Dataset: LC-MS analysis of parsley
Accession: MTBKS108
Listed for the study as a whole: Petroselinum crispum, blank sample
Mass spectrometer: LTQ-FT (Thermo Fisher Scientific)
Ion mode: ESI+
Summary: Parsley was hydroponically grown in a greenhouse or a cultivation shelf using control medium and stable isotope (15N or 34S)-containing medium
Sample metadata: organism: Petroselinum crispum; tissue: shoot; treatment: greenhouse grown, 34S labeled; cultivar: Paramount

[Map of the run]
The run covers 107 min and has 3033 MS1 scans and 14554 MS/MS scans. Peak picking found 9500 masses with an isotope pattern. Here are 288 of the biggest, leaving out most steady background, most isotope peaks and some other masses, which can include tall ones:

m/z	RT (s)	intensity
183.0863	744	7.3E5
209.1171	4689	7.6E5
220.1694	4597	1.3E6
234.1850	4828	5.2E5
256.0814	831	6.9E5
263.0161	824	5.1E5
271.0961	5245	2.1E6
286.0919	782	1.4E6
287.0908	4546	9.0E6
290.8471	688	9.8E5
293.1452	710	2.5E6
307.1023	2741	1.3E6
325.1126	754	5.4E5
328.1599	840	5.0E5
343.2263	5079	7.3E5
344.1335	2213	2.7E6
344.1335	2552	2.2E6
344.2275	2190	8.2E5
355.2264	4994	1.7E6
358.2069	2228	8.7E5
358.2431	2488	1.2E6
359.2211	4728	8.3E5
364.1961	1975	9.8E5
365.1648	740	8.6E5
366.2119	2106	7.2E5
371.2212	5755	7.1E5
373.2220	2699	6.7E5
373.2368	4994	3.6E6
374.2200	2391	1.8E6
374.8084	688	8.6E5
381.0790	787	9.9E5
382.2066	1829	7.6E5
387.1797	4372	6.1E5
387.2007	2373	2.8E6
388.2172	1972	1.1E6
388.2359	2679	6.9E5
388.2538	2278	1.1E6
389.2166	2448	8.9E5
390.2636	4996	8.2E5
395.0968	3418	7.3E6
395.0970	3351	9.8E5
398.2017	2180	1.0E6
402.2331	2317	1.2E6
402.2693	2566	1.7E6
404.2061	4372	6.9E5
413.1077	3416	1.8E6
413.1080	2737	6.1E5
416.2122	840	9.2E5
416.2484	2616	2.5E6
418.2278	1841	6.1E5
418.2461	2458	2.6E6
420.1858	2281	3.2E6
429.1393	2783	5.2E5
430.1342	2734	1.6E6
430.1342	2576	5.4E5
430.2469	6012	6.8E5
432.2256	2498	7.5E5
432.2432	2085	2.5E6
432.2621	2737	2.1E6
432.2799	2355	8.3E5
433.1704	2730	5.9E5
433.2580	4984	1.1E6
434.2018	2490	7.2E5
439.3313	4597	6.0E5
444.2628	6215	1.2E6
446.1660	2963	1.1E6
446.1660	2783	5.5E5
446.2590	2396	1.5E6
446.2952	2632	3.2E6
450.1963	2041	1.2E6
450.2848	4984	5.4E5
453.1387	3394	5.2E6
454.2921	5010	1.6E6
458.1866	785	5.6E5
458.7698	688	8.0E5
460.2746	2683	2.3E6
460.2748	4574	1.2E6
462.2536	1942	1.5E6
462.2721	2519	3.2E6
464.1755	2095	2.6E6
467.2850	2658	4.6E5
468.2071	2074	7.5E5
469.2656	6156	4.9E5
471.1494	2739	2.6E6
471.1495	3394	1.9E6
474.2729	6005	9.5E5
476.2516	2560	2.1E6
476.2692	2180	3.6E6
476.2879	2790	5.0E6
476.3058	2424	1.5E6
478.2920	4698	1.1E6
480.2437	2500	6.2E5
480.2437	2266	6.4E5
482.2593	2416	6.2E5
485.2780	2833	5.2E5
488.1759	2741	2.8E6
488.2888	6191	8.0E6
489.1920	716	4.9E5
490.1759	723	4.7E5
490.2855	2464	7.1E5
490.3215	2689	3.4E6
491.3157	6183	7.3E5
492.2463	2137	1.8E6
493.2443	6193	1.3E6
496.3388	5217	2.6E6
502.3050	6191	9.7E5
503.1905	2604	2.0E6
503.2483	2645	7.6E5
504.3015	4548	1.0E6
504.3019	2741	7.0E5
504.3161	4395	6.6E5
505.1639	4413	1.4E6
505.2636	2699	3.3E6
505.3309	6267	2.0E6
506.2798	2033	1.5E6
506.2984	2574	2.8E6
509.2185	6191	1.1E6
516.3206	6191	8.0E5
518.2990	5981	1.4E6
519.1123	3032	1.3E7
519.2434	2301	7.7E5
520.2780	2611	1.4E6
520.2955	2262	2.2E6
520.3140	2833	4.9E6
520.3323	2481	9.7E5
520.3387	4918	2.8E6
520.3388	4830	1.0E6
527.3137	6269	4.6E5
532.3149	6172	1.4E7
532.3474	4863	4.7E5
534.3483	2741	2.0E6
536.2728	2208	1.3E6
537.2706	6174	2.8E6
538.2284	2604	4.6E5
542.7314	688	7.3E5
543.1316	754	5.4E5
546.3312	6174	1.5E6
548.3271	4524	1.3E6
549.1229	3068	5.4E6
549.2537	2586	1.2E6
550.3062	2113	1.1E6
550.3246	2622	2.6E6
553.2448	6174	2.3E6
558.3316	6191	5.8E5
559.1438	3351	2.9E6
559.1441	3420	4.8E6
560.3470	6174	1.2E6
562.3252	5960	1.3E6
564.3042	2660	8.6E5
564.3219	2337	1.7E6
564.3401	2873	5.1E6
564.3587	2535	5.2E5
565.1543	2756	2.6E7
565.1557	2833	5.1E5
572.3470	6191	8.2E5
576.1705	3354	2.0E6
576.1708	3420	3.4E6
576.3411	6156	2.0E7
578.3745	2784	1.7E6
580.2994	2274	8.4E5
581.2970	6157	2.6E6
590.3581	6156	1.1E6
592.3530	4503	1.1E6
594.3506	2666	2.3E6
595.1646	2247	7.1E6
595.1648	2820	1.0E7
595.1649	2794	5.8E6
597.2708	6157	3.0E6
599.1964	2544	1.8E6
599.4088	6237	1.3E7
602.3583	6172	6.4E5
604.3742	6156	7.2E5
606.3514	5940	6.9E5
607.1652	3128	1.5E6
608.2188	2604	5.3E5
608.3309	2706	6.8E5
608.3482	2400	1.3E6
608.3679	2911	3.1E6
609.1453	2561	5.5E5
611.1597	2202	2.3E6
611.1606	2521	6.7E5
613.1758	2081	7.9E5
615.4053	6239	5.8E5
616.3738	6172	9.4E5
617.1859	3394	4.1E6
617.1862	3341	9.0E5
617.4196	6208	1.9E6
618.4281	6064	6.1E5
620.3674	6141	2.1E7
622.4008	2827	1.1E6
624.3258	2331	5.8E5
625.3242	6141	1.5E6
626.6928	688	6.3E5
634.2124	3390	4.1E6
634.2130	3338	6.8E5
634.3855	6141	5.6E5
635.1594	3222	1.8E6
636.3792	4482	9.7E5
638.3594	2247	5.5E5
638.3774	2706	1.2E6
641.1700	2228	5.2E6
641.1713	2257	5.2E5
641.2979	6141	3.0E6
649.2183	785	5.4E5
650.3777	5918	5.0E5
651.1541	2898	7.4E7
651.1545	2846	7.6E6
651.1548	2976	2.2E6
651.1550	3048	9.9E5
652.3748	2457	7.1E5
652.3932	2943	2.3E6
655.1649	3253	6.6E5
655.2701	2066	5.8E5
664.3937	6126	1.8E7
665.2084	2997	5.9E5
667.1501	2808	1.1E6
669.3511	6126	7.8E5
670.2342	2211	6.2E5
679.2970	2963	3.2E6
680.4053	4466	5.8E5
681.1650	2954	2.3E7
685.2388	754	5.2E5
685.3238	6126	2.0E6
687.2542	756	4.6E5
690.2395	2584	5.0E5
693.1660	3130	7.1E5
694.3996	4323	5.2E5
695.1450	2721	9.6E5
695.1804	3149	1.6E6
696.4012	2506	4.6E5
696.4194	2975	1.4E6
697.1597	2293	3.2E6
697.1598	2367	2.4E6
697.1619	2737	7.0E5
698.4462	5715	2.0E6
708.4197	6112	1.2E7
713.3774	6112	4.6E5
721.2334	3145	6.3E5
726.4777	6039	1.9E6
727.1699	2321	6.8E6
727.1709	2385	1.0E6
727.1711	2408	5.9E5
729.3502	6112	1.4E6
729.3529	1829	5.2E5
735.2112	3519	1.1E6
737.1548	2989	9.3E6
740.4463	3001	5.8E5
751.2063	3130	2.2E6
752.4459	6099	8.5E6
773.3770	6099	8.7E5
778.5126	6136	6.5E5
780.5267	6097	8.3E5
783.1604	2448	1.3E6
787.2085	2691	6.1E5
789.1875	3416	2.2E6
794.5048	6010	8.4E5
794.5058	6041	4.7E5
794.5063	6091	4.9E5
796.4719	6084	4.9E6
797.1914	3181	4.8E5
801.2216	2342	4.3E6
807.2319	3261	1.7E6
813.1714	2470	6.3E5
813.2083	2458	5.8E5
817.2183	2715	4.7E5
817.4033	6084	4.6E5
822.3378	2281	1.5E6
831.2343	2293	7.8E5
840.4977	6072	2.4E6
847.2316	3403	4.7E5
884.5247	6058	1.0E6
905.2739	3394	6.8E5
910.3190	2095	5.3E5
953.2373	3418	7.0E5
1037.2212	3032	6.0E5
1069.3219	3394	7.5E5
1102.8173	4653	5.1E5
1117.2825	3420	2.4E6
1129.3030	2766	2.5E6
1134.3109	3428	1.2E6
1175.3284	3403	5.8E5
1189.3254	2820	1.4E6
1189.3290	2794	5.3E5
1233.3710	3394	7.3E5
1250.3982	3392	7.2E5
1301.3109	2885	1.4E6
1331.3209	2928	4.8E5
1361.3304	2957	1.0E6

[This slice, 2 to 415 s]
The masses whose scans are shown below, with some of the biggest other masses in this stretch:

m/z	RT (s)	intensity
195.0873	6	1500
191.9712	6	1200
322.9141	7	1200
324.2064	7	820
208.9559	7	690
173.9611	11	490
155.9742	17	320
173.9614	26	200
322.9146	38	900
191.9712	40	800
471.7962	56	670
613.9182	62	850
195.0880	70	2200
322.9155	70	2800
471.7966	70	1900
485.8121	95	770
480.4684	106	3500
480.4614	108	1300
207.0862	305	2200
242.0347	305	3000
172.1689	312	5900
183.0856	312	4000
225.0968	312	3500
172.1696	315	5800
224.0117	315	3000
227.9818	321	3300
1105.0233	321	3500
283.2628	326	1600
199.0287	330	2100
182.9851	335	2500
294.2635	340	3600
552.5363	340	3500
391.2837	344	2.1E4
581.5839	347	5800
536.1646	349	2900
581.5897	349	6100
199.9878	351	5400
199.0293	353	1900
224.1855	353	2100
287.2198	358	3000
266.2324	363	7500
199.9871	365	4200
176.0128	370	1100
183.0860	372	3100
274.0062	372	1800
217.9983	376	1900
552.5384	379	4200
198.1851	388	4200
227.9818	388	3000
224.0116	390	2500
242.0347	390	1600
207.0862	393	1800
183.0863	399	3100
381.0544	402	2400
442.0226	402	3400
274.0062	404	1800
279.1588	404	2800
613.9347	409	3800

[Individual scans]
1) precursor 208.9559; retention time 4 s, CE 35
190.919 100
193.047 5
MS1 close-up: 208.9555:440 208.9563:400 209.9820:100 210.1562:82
Reads as inorganic or metal-containing ion. Confidence 0.65.

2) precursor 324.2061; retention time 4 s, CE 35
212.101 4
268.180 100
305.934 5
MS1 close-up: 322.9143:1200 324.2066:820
Tentative composition C20H26N3O+. Confidence 0.68.
Assigned peaks: m/z 268.180 C17H22N3+ (loss of C3H4O)

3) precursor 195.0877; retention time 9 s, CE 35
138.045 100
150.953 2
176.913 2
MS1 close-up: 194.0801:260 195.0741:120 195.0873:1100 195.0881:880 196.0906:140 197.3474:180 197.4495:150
Tentative composition C8H11N4O2+. This scan alone may not settle the call. Much of the strong signal is not assigned to this ion.

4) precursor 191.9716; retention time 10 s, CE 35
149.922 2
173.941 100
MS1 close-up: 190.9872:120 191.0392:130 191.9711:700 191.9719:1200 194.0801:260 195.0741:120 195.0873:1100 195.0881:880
Reads as inorganic or metal-containing ion. Confidence 0.65.

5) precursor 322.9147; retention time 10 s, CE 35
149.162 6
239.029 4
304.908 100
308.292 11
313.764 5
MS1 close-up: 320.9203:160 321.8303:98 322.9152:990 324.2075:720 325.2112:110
Reads as inorganic or metal-containing ion. Confidence 0.65.

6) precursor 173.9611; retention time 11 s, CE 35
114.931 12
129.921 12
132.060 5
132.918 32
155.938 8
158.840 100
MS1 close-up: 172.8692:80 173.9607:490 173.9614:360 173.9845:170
Reads as inorganic or metal-containing ion. Confidence 0.65. The spectrum may be mixed.

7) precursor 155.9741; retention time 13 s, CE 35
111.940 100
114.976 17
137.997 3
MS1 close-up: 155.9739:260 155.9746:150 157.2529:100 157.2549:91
Reads as inorganic or metal-containing ion. Confidence 0.65.

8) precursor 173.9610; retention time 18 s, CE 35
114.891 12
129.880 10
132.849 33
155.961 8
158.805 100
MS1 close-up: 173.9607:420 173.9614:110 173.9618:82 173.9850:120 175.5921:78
Reads as inorganic or metal-containing ion. Confidence 0.65.

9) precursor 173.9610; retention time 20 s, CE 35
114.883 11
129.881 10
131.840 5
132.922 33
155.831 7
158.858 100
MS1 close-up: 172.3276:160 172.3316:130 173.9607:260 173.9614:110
Reads as inorganic or metal-containing ion. Confidence 0.65.

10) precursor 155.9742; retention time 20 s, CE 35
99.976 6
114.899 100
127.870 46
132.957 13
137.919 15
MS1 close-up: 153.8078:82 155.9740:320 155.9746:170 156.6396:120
Reads as inorganic or metal-containing ion. Confidence 0.65.

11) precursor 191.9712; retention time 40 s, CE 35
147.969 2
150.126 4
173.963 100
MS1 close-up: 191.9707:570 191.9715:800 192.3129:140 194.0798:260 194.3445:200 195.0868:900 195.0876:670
Reads as inorganic or metal-containing ion. Confidence 0.65.

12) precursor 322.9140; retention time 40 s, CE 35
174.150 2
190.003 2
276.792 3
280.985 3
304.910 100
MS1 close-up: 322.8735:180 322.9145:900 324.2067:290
Reads as inorganic or metal-containing ion. Confidence 0.65.

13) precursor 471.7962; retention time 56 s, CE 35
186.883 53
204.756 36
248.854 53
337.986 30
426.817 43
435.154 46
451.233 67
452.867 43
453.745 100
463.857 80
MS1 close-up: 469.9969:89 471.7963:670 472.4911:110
Reads as inorganic or metal-containing ion. Confidence 0.65.

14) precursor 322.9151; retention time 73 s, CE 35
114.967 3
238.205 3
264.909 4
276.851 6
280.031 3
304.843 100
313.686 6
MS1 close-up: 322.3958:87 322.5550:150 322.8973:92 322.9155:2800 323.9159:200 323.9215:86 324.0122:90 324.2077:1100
Reads as inorganic or metal-containing ion. Confidence 0.65.

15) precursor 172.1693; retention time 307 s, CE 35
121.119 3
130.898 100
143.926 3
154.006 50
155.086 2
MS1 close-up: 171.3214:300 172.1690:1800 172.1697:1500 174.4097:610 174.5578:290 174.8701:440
Tentative composition C10H22NO+. Much of the strong signal is not assigned to this ion.

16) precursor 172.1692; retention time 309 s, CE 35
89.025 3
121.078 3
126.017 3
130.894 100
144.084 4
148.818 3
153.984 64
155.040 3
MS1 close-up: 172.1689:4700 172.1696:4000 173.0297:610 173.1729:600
Tentative composition C10H22NO+. This scan alone may not settle the call. Much of the strong signal is not assigned to this ion.

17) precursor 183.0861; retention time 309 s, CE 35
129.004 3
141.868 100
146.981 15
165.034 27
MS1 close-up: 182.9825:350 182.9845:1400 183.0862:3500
Tentative composition C6H15O6+. Much of the strong signal is not assigned to this ion.

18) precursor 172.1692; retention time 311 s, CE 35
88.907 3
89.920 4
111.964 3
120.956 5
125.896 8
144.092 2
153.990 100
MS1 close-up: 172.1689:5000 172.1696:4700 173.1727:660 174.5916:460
Tentative composition C10H22NO+. Much of the strong signal is not assigned to this ion. The spectrum may be mixed.

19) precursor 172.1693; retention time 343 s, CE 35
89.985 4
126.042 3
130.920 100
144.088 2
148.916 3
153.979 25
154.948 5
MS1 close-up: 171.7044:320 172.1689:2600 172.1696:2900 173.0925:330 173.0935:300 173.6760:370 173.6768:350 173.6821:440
Tentative composition C10H22NO+. This scan alone may not settle the call. Much of the strong signal is not assigned to this ion.

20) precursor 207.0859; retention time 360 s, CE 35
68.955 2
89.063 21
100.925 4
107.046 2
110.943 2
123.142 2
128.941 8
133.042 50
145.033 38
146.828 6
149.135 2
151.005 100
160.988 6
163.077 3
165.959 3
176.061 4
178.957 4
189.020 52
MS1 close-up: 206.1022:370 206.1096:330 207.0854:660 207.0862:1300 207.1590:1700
Composition C8H15O6+; not identified further. This scan alone may not settle the call. Much of the strong signal is not assigned to this ion. The spectrum may be mixed.

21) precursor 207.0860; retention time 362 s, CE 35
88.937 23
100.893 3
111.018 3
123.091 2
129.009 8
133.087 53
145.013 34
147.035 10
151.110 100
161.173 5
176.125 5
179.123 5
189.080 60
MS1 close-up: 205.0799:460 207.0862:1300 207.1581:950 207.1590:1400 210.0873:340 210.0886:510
Composition C8H15O6+; not identified further. This scan alone may not settle the call. Much of the strong signal is not assigned to this ion. The spectrum may be mixed.

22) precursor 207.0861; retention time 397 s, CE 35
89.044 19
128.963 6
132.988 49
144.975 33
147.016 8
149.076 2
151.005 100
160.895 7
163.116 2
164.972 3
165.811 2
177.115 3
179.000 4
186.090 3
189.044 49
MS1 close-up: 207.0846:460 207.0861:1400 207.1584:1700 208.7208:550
Composition C8H15O6+; not identified further. This scan alone may not settle the call. Much of the strong signal is not assigned to this ion. The spectrum may be mixed.

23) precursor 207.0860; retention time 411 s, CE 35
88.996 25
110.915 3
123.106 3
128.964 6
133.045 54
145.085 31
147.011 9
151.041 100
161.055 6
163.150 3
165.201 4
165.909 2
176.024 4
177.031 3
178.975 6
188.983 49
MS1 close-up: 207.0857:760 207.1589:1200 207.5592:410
Composition C8H15O6+; not identified further. This scan alone may not settle the call. Much of the strong signal is not assigned to this ion. The spectrum may be mixed.

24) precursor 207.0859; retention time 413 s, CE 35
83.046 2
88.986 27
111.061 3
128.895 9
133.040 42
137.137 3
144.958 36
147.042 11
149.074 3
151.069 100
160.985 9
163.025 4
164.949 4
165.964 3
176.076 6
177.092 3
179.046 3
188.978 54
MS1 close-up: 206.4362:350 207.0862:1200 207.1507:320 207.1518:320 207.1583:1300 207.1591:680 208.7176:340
Composition C8H15O6+; not identified further. This scan alone may not settle the call. Much of the strong signal is not assigned to this ion. The spectrum may be mixed.

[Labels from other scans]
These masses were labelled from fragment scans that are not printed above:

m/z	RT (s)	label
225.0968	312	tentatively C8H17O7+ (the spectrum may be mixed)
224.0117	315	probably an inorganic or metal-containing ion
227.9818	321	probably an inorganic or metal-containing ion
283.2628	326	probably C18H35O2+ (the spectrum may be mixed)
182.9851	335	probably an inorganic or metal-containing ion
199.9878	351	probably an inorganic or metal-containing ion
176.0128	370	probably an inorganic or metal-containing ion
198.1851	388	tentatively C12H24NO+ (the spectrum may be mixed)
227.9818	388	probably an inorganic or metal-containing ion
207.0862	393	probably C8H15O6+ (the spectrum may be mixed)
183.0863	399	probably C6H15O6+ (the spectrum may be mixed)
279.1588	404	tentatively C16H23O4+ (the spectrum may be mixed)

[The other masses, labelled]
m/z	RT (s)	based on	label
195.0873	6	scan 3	tentatively C8H11N4O2+ (the spectrum may be mixed)
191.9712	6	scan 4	probably an inorganic or metal-containing ion
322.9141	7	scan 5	probably an inorganic or metal-containing ion
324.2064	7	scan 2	tentatively C20H26N3O+
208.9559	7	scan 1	probably an inorganic or metal-containing ion
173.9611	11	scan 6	probably an inorganic or metal-containing ion
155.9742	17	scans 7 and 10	probably an inorganic or metal-containing ion
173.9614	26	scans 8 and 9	probably an inorganic or metal-containing ion
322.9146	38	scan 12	probably an inorganic or metal-containing ion
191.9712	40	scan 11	probably an inorganic or metal-containing ion
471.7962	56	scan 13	probably an inorganic or metal-containing ion
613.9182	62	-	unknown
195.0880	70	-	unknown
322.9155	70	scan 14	probably an inorganic or metal-containing ion
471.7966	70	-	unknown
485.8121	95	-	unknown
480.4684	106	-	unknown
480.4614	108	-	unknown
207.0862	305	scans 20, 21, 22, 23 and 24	probably C8H15O6+ (the spectrum may be mixed)
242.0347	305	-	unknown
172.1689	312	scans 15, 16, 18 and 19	tentatively C10H22NO+ (the spectrum may be mixed)
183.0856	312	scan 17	tentatively C6H15O6+ (the spectrum may be mixed)
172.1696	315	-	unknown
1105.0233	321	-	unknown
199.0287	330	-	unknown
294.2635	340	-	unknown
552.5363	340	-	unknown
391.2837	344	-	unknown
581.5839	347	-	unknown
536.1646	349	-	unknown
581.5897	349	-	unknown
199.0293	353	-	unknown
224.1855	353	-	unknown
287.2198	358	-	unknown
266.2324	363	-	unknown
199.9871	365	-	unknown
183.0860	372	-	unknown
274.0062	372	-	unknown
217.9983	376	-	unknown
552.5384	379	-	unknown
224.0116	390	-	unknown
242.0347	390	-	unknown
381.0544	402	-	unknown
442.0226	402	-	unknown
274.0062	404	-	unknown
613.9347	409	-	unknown